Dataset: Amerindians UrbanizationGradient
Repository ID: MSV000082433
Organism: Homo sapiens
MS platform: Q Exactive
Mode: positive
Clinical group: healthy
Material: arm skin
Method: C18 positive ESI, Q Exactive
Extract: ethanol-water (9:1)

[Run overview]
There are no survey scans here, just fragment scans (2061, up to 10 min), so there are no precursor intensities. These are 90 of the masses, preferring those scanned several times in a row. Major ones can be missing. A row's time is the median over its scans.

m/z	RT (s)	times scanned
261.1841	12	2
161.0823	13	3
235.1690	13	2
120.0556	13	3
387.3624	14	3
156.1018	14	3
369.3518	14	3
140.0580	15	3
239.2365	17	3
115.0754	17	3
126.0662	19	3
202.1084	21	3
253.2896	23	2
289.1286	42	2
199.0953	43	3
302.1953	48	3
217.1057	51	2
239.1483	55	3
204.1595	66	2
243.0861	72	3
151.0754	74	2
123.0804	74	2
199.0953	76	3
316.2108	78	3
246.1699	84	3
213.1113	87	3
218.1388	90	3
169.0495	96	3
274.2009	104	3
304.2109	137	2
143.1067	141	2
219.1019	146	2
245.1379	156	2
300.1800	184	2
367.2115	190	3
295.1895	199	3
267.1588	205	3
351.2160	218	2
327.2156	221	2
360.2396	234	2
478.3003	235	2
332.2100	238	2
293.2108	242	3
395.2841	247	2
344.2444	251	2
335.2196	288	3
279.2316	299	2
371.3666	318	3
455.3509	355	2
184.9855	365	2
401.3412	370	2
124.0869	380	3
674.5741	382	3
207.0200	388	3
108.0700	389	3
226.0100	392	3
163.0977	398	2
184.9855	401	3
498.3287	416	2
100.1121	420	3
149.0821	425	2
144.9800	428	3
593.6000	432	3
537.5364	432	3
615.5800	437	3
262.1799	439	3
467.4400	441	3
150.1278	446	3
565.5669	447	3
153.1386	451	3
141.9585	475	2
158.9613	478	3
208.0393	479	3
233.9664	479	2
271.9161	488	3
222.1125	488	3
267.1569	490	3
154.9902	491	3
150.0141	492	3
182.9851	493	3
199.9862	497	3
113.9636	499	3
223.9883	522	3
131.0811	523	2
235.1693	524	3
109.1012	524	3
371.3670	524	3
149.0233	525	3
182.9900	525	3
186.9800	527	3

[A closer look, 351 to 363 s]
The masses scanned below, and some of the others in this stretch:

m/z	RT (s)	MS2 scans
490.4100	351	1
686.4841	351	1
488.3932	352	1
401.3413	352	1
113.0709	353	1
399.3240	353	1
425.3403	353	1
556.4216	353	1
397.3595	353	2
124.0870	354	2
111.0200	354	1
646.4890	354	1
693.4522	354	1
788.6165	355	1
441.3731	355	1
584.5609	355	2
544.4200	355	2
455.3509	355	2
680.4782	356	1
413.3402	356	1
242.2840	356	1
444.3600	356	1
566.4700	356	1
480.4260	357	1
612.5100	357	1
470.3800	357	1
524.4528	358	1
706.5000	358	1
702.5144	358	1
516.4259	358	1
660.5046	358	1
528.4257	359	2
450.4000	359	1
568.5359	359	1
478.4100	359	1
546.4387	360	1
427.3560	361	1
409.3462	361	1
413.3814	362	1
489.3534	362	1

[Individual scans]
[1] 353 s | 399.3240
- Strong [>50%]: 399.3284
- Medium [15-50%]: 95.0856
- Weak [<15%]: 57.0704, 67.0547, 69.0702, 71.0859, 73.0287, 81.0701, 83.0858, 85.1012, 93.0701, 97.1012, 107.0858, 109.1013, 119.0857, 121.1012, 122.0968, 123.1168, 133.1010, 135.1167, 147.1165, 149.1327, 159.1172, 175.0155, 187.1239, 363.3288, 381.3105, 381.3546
Tentative composition C27H43O2+.
Structure candidates for C27H44O3 [M+H-H2O]+, most likely first:
- 0.07 Secalciferol, C=C1CCC(O)CC1=CC=C1CCCC2(C)C1CCC2C(C)CCC(O)C(C)(C)O
- 0.04 Calcitriol, C=C1C(=CC=C2CCCC3(C)C2CCC3C(C)CCCC(C)(C)O)CC(O)CC1O
- 0.89 something else
Peak formulas, by exact mass:
- 57.0704 C4H9+
- 67.0547 C5H7+
- 69.0702 C5H9+
- 71.0859 C5H11+
- 73.0287 C3H5O2+
- 81.0701 C6H9+
- 83.0858 C6H11+
- 85.1012 C6H13+
- 93.0701 C7H9+
- 95.0856 C7H11+
- 97.1012 C7H13+
- 107.0858 C8H11+
- 109.1013 C8H13+
- 119.0857 C9H11+
- 123.1168 C9H15+
- 135.1167 C10H15+
- 147.1165 C11H15+
- 149.1327 C11H17+
- 159.1172 C12H15+
- 399.3284 precursor

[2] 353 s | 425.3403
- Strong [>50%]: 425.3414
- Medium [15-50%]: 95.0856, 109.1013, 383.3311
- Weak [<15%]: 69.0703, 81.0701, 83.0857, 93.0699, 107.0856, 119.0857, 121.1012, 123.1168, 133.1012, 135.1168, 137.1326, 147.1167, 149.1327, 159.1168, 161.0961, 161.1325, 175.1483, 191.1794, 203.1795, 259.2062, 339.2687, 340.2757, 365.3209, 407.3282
The ion is C29H45O2+. Likely class: Steroids and steroid derivatives. This scan alone may not settle the call.
Peak formulas, by exact mass:
- 69.0703 C5H9+
- 81.0701 C6H9+
- 83.0857 C6H11+
- 93.0699 C7H9+
- 95.0856 C7H11+
- 107.0856 C8H11+
- 109.1013 C8H13+
- 119.0857 C9H11+
- 123.1168 C9H15+
- 135.1168 C10H15+
- 137.1326 C10H17+
- 147.1167 C11H15+
- 149.1327 C11H17+
- 159.1168 C12H15+
- 161.0961 C11H13O+
- 161.1325 C12H17+
- 175.1483 C13H19+
- 191.1794 C14H23+
- 203.1795 C15H23+
- 259.2062 C18H27O+
- 339.2687 C24H35O+ loss of C5H10O
- 340.2757 C24H36O+•
- 365.3209 C27H41+ loss of C2H4O2
- 383.3311 C27H43O+ loss of C2H2O
- 425.3414 precursor

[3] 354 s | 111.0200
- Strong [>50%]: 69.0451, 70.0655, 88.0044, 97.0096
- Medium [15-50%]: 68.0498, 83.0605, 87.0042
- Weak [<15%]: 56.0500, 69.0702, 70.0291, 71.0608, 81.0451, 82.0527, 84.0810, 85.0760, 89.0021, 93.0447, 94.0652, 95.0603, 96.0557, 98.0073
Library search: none. No formula scored well.

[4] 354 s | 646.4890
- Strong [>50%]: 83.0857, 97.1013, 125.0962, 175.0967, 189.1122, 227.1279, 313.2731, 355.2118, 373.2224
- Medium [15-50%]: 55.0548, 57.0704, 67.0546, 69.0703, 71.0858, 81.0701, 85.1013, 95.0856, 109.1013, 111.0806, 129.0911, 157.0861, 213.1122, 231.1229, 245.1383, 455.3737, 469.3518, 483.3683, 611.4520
Tentative composition C35H68NO9+.
Peak formulas, by exact mass:
- 55.0548 C4H7+
- 57.0704 C4H9+
- 67.0546 C5H7+
- 69.0703 C5H9+
- 71.0858 C5H11+
- 81.0701 C6H9+
- 83.0857 C6H11+
- 85.1013 C6H13+
- 95.0856 C7H11+
- 97.1013 C7H13+
- 109.1013 C8H13+
- 111.0806 C7H11O+
- 129.0911 C7H13O2+
- 157.0861 C8H13O3+
- 175.0967 C8H15O4+
- 189.1122 C9H17O4+
- 213.1122 C11H17O4+
- 227.1279 C12H19O4+
- 231.1229 C11H19O5+
- 245.1383 C12H21O5+
- 313.2731 C19H37O3+
- 355.2118 C19H31O6+
- 373.2224 C19H33O7+
- 455.3737 C27H51O5+
- 469.3518 C27H49O6+
- 483.3683 C28H51O6+
- 611.4520 C35H63O8+ loss of H2O + NH3

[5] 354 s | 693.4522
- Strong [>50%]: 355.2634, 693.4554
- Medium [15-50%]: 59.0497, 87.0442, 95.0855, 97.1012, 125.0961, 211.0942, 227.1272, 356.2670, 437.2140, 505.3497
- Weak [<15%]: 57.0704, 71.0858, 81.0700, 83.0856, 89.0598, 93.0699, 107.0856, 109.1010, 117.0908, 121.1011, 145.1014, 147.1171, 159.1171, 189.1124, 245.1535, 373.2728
Tentative composition C37H66NaO10+.
Peak formulas, by exact mass:
- 57.0704 C4H9+
- 59.0497 C3H7O+
- 71.0858 C5H11+
- 81.0700 C6H9+
- 83.0856 C6H11+
- 87.0442 C4H7O2+
- 93.0699 C7H9+
- 95.0855 C7H11+
- 97.1012 C7H13+
- 107.0856 C8H11+
- 109.1010 C8H13+
- 117.0908 C6H13O2+
- 145.1014 C11H13+
- 147.1171 C11H15+
- 159.1171 C12H15+
- 189.1124 C9H17O4+
- 211.0942 C9H16NaO4+
- 227.1272 C12H19O4+
- 245.1535 C16H21O2+
- 355.2634 C24H35O2+
- 437.2140 C21H34NaO8+
- 505.3497 C28H50NaO6+
- 693.4554 precursor

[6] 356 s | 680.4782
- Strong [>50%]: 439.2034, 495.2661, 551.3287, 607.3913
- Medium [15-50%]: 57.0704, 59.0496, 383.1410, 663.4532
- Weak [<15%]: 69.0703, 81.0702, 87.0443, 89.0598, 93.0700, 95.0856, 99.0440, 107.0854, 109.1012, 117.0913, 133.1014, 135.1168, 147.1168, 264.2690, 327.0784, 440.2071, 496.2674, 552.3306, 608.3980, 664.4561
Likely Tris(2,4-di-tert-butylphenyl)phosphate, CC(C)(C)c1ccc(OP(=O)(Oc2ccc(C(C)(C)C)cc2C(C)(C)C)Oc2ccc(C(C)(C)C)cc2C(C)(C)C)c(C(C)(C)C)c1 (C42H63O4P, [M+NH4]+). Likely class: Organic phosphoric acids and derivatives.
Structure candidates for C42H63O4P [M+NH4]+, most likely first:
- 0.83 Tris(2,4-di-tert-butylphenyl)phosphate, CC(C)(C)c1ccc(OP(=O)(Oc2ccc(C(C)(C)C)cc2C(C)(C)C)Oc2ccc(C(C)(C)C)cc2C(C)(C)C)c(C(C)(C)C)c1
- 0.17 something else
Peak formulas, by exact mass:
- 57.0704 C4H9+ (*C(C)(C)C)
- 59.0496 C3H7O+
- 81.0702 C6H9+
- 95.0856 C7H11+
- 107.0854 C8H11+
- 109.1012 C8H13+
- 327.0784 C18H16O4P+
- 383.1410 C22H24O4P+
- 439.2034 C26H32O4P+
- 495.2661 C30H40O4P+
- 551.3287 C34H48O4P+
- 607.3913 C38H56O4P+ loss of C4H11N
- 663.4532 C42H64O4P+ loss of NH3

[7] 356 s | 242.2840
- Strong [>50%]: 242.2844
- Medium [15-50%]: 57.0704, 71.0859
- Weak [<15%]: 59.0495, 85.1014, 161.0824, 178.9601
The ion is C16H36N+.
Peak formulas, by exact mass:
- 57.0704 C4H9+
- 71.0859 C5H11+
- 85.1014 C6H13+
- 242.2844 precursor

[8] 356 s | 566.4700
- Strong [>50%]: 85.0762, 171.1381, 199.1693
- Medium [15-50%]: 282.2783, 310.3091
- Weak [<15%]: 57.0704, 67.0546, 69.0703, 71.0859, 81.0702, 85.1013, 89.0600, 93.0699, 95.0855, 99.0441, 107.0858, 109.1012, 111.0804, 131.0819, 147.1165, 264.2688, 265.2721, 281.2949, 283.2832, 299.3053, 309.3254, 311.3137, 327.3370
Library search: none. No formula scored well. By mass alone: 147.1165 C11H15+, 131.0819 C5H11N2O2+, 109.1012 C8H13+, 107.0858 C8H11+, 99.0441 C5H7O2+, 95.0855 C7H11+, 89.0600 C4H9O2+, 85.1013 C6H13+, 85.0762 C4H9N2+, 81.0702 C6H9+, 71.0859 C5H11+, 69.0703 C5H9+, 67.0546 C5H7+, 57.0704 C4H9+.

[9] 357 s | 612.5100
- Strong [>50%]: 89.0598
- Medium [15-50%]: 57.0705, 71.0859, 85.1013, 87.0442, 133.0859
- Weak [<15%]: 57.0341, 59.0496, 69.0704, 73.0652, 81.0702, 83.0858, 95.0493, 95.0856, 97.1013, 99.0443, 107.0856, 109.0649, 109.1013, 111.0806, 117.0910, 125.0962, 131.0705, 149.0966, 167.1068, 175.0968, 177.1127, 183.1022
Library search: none. No formula scored well. By mass alone: 149.0966 C10H13O+, 131.0705 C6H11O3+, 111.0806 C7H11O+, 109.1013 C8H13+, 109.0649 C7H9O+, 107.0856 C8H11+, 99.0443 C5H7O2+, 97.1013 C7H13+, 95.0856 C7H11+, 95.0493 C6H7O+, 89.0598 C4H9O2+, 87.0442 C4H7O2+, 85.1013 C6H13+, 83.0858 C6H11+, 81.0702 C6H9+, 73.0652 C4H9O+, 71.0859 C5H11+, 69.0704 C5H9+, 59.0496 C3H7O+, 57.0705 C4H9+, 57.0341 C3H5O+. Commonly read as 89.0598 (polyethylene glycol unit), though other structures fit.

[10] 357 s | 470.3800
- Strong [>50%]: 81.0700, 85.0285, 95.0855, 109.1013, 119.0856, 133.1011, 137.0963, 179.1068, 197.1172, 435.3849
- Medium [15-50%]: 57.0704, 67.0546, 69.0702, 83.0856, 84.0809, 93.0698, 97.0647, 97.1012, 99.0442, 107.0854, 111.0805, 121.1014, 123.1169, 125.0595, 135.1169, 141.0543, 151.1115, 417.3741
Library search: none. No formula scored well. By mass alone: 137.0963 C9H13O+, 135.1169 C10H15+, 123.1169 C9H15+, 119.0856 C9H11+, 109.1013 C8H13+, 107.0854 C8H11+, 99.0442 C5H7O2+, 97.1012 C7H13+, 95.0855 C7H11+, 93.0698 C7H9+, 85.0285 C4H5O2+, 84.0809 C5H10N+, 83.0856 C6H11+, 81.0700 C6H9+, 69.0702 C5H9+, 67.0546 C5H7+, 57.0704 C4H9+. Commonly read as 84.0809 (lysine or pipecolate immonium), though other structures fit.

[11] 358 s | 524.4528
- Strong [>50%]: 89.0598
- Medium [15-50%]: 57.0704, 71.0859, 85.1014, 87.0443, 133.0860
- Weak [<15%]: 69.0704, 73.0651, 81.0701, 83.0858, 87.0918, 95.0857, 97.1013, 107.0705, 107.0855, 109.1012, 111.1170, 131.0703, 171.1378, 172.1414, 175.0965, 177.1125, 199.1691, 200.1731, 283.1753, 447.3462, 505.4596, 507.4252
C28H62NO7+; most likely C28H58O7 as [M+NH4]+. No structure assigned.
Structure candidates for C28H58O7 [M+NH4]+, most likely first:
- 0.20 CCCCCCCCCCCCCCCCOCCOCCOCCOCCOCCOCCO
- 0.04 CCCCCCCCCCCCCCCCOCC(COCCOCCOCCOCCO)OC (in silico)
- 0.76 something else
Peak formulas, by exact mass:
- 57.0704 C4H9+
- 69.0704 C5H9+
- 71.0859 C5H11+
- 73.0651 C4H9O+
- 81.0701 C6H9+
- 83.0858 C6H11+
- 85.1014 C6H13+
- 87.0443 C4H7O2+
- 95.0857 C7H11+
- 97.1013 C7H13+
- 107.0705 C4H11O3+
- 107.0855 C8H11+
- 109.1012 C8H13+
- 111.1170 C8H15+
- 131.0703 C6H11O3+
- 171.1378 C10H19O2+
- 175.0965 C8H15O4+
- 199.1691 C12H23O2+
- 283.1753 C12H27O7+
- 507.4252 C28H59O7+ loss of NH3

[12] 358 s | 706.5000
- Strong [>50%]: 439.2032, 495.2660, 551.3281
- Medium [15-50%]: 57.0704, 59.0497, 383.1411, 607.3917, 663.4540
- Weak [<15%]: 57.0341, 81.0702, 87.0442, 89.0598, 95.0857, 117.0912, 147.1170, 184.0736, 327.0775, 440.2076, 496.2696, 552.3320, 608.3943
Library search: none. No formula scored well. By mass alone: 117.0912 C6H13O2+, 87.0442 C4H7O2+, 59.0497 C3H7O+, 57.0704 C4H9+, 57.0341 C3H5O+.

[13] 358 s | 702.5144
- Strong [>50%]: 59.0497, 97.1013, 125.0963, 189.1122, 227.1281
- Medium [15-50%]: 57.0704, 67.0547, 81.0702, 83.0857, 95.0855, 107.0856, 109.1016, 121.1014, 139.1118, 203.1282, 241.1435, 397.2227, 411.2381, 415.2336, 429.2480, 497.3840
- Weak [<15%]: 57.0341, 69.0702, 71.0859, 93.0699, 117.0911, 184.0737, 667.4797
Tentative composition C38H72NO10+.
Peak formulas, by exact mass:
- 57.0341 C3H5O+
- 57.0704 C4H9+
- 59.0497 C3H7O+
- 67.0547 C5H7+
- 69.0702 C5H9+
- 71.0859 C5H11+
- 81.0702 C6H9+
- 83.0857 C6H11+
- 93.0699 C7H9+
- 95.0855 C7H11+
- 97.1013 C7H13+
- 107.0856 C8H11+
- 109.1016 C8H13+
- 117.0911 C6H13O2+
- 139.1118 C9H15O+
- 189.1122 C9H17O4+
- 203.1282 C10H19O4+
- 227.1281 C12H19O4+
- 241.1435 C13H21O4+
- 415.2336 C21H35O8+
- 429.2480 C22H37O8+
- 497.3840 C29H53O6+
- 667.4797 C38H67O9+ loss of H2O + NH3

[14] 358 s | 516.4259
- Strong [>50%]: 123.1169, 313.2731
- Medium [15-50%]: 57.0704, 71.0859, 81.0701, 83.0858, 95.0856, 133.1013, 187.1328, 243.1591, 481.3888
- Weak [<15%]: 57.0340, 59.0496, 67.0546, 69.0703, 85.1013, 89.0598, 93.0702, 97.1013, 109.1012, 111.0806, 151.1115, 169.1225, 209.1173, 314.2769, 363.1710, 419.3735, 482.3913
Tentative composition C29H58NO6+.
Peak formulas, by exact mass:
- 57.0340 C3H5O+
- 57.0704 C4H9+
- 59.0496 C3H7O+
- 67.0546 C5H7+
- 69.0703 C5H9+
- 71.0859 C5H11+
- 81.0701 C6H9+
- 83.0858 C6H11+
- 85.1013 C6H13+
- 93.0702 C7H9+
- 95.0856 C7H11+
- 97.1013 C7H13+
- 109.1012 C8H13+
- 111.0806 C7H11O+
- 123.1169 C9H15+
- 151.1115 C10H15O+
- 169.1225 C10H17O2+
- 187.1328 C10H19O3+
- 209.1173 C12H17O3+
- 243.1591 C13H23O4+
- 313.2731 C19H37O3+
- 419.3735 C24H51O5+ loss of C5H7NO
- 481.3888 C29H53O5+ loss of H2O + NH3

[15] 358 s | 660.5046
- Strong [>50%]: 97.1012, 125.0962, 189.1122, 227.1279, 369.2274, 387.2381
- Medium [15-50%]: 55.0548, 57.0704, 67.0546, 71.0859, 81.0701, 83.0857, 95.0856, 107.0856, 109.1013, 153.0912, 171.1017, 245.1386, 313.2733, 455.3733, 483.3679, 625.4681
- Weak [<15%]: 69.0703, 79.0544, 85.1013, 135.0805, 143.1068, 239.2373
Tentative composition C36H70NO9+.
Peak formulas, by exact mass:
- 55.0548 C4H7+
- 57.0704 C4H9+
- 67.0546 C5H7+
- 69.0703 C5H9+
- 71.0859 C5H11+
- 79.0544 C6H7+
- 81.0701 C6H9+
- 83.0857 C6H11+
- 85.1013 C6H13+
- 95.0856 C7H11+
- 97.1012 C7H13+
- 107.0856 C8H11+
- 109.1013 C8H13+
- 135.0805 C9H11O+
- 143.1068 C8H15O2+
- 153.0912 C9H13O2+
- 171.1017 C9H15O3+
- 189.1122 C9H17O4+
- 227.1279 C12H19O4+
- 239.2373 C16H31O+
- 245.1386 C12H21O5+
- 313.2733 C19H37O3+
- 387.2381 C20H35O7+
- 455.3733 C27H51O5+
- 483.3679 C28H51O6+
- 625.4681 C36H65O8+ loss of H2O + NH3

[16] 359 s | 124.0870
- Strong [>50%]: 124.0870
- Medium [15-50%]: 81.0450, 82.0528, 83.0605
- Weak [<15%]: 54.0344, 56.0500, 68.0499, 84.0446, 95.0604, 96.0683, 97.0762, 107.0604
The ion is C6H10N3+.
Peak formulas, by exact mass:
- 54.0344 C3H4N+ loss of C3H6N2
- 56.0500 C3H6N+ loss of C3H4N2
- 68.0499 C4H6N+ loss of C2H4N2
- 81.0450 C4H5N2+ loss of C2H5N
- 83.0605 C4H7N2+ loss of C2H3N
- 95.0604 C5H7N2+ loss of CH3N
- 97.0762 C5H9N2+ loss of HCN
- 107.0604 C6H7N2+ loss of NH3
- 124.0870 precursor

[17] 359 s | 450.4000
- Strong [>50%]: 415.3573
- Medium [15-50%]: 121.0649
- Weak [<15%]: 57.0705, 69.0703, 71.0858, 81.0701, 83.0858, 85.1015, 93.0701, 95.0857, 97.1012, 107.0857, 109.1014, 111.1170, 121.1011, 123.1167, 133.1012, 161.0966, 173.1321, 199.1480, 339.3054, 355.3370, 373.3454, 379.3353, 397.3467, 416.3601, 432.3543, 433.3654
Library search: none. No formula scored well. By mass alone: 173.1321 C13H17+, 121.0649 C8H9O+, 111.1170 C8H15+, 109.1014 C8H13+, 97.1012 C7H13+, 95.0857 C7H11+, 85.1015 C6H13+, 83.0858 C6H11+, 81.0701 C6H9+, 71.0858 C5H11+, 69.0703 C5H9+, 57.0705 C4H9+.

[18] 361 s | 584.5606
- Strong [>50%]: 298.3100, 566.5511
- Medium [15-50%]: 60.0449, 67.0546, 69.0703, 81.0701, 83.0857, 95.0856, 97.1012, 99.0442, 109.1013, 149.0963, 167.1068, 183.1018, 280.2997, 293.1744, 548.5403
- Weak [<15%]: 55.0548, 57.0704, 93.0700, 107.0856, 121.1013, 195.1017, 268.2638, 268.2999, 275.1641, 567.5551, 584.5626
Probably Cer 36:0;O3, C36H73NO4, as [M+H]+.
Peak formulas, by exact mass:
- 55.0548 C4H7+
- 57.0704 C4H9+
- 60.0449 C2H6NO+
- 67.0546 C5H7+
- 69.0703 C5H9+
- 81.0701 C6H9+
- 83.0857 C6H11+
- 93.0700 C7H9+
- 95.0856 C7H11+
- 97.1012 C7H13+
- 99.0442 C5H7O2+
- 107.0856 C8H11+
- 109.1013 C8H13+
- 149.0963 C10H13O+
- 167.1068 C10H15O2+
- 183.1018 C10H15O3+
- 268.2638 C17H34NO+
- 268.2999 C18H38N+
- 280.2997 C19H38N+
- 298.3100 C19H40NO+
- 548.5403 C36H70NO2+ loss of 2 H2O
- 566.5511 C36H72NO3+ loss of H2O
- 584.5626 precursor

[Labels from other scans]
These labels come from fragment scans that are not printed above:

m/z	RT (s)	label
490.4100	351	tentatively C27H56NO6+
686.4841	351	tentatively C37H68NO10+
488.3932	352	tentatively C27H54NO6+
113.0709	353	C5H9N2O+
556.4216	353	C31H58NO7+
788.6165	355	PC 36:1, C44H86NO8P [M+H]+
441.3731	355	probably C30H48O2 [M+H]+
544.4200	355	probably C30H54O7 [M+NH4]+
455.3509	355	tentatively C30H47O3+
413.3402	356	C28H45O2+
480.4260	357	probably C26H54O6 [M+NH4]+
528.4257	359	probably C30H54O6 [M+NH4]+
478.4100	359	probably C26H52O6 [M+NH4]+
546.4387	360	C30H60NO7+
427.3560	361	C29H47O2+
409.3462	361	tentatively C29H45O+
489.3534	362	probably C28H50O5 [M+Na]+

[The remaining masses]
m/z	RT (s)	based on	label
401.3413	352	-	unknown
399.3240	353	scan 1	tentatively C27H43O2+
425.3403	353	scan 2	probably C29H45O2+
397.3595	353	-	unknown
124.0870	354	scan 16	C6H10N3+
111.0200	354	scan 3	unknown
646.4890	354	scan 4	tentatively C35H68NO9+
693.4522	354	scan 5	tentatively C37H66NaO10+
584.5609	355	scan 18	likely Cer 36:0;O3, C36H73NO4 [M+H]+
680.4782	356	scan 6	likely Tris(2,4-di-tert-butylphenyl)phosphate, C42H63O4P [M+NH4]+, usually a lab contaminant
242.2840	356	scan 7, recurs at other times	C16H36N+ (perhaps background, or a peak's tail)
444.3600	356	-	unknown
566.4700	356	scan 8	unknown
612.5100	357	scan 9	unknown
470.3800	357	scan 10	unknown
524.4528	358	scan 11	probably C28H58O7 [M+NH4]+
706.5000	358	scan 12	unknown
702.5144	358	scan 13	tentatively C38H72NO10+
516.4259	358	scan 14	tentatively C29H58NO6+
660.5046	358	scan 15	tentatively C36H70NO9+
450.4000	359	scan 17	unknown
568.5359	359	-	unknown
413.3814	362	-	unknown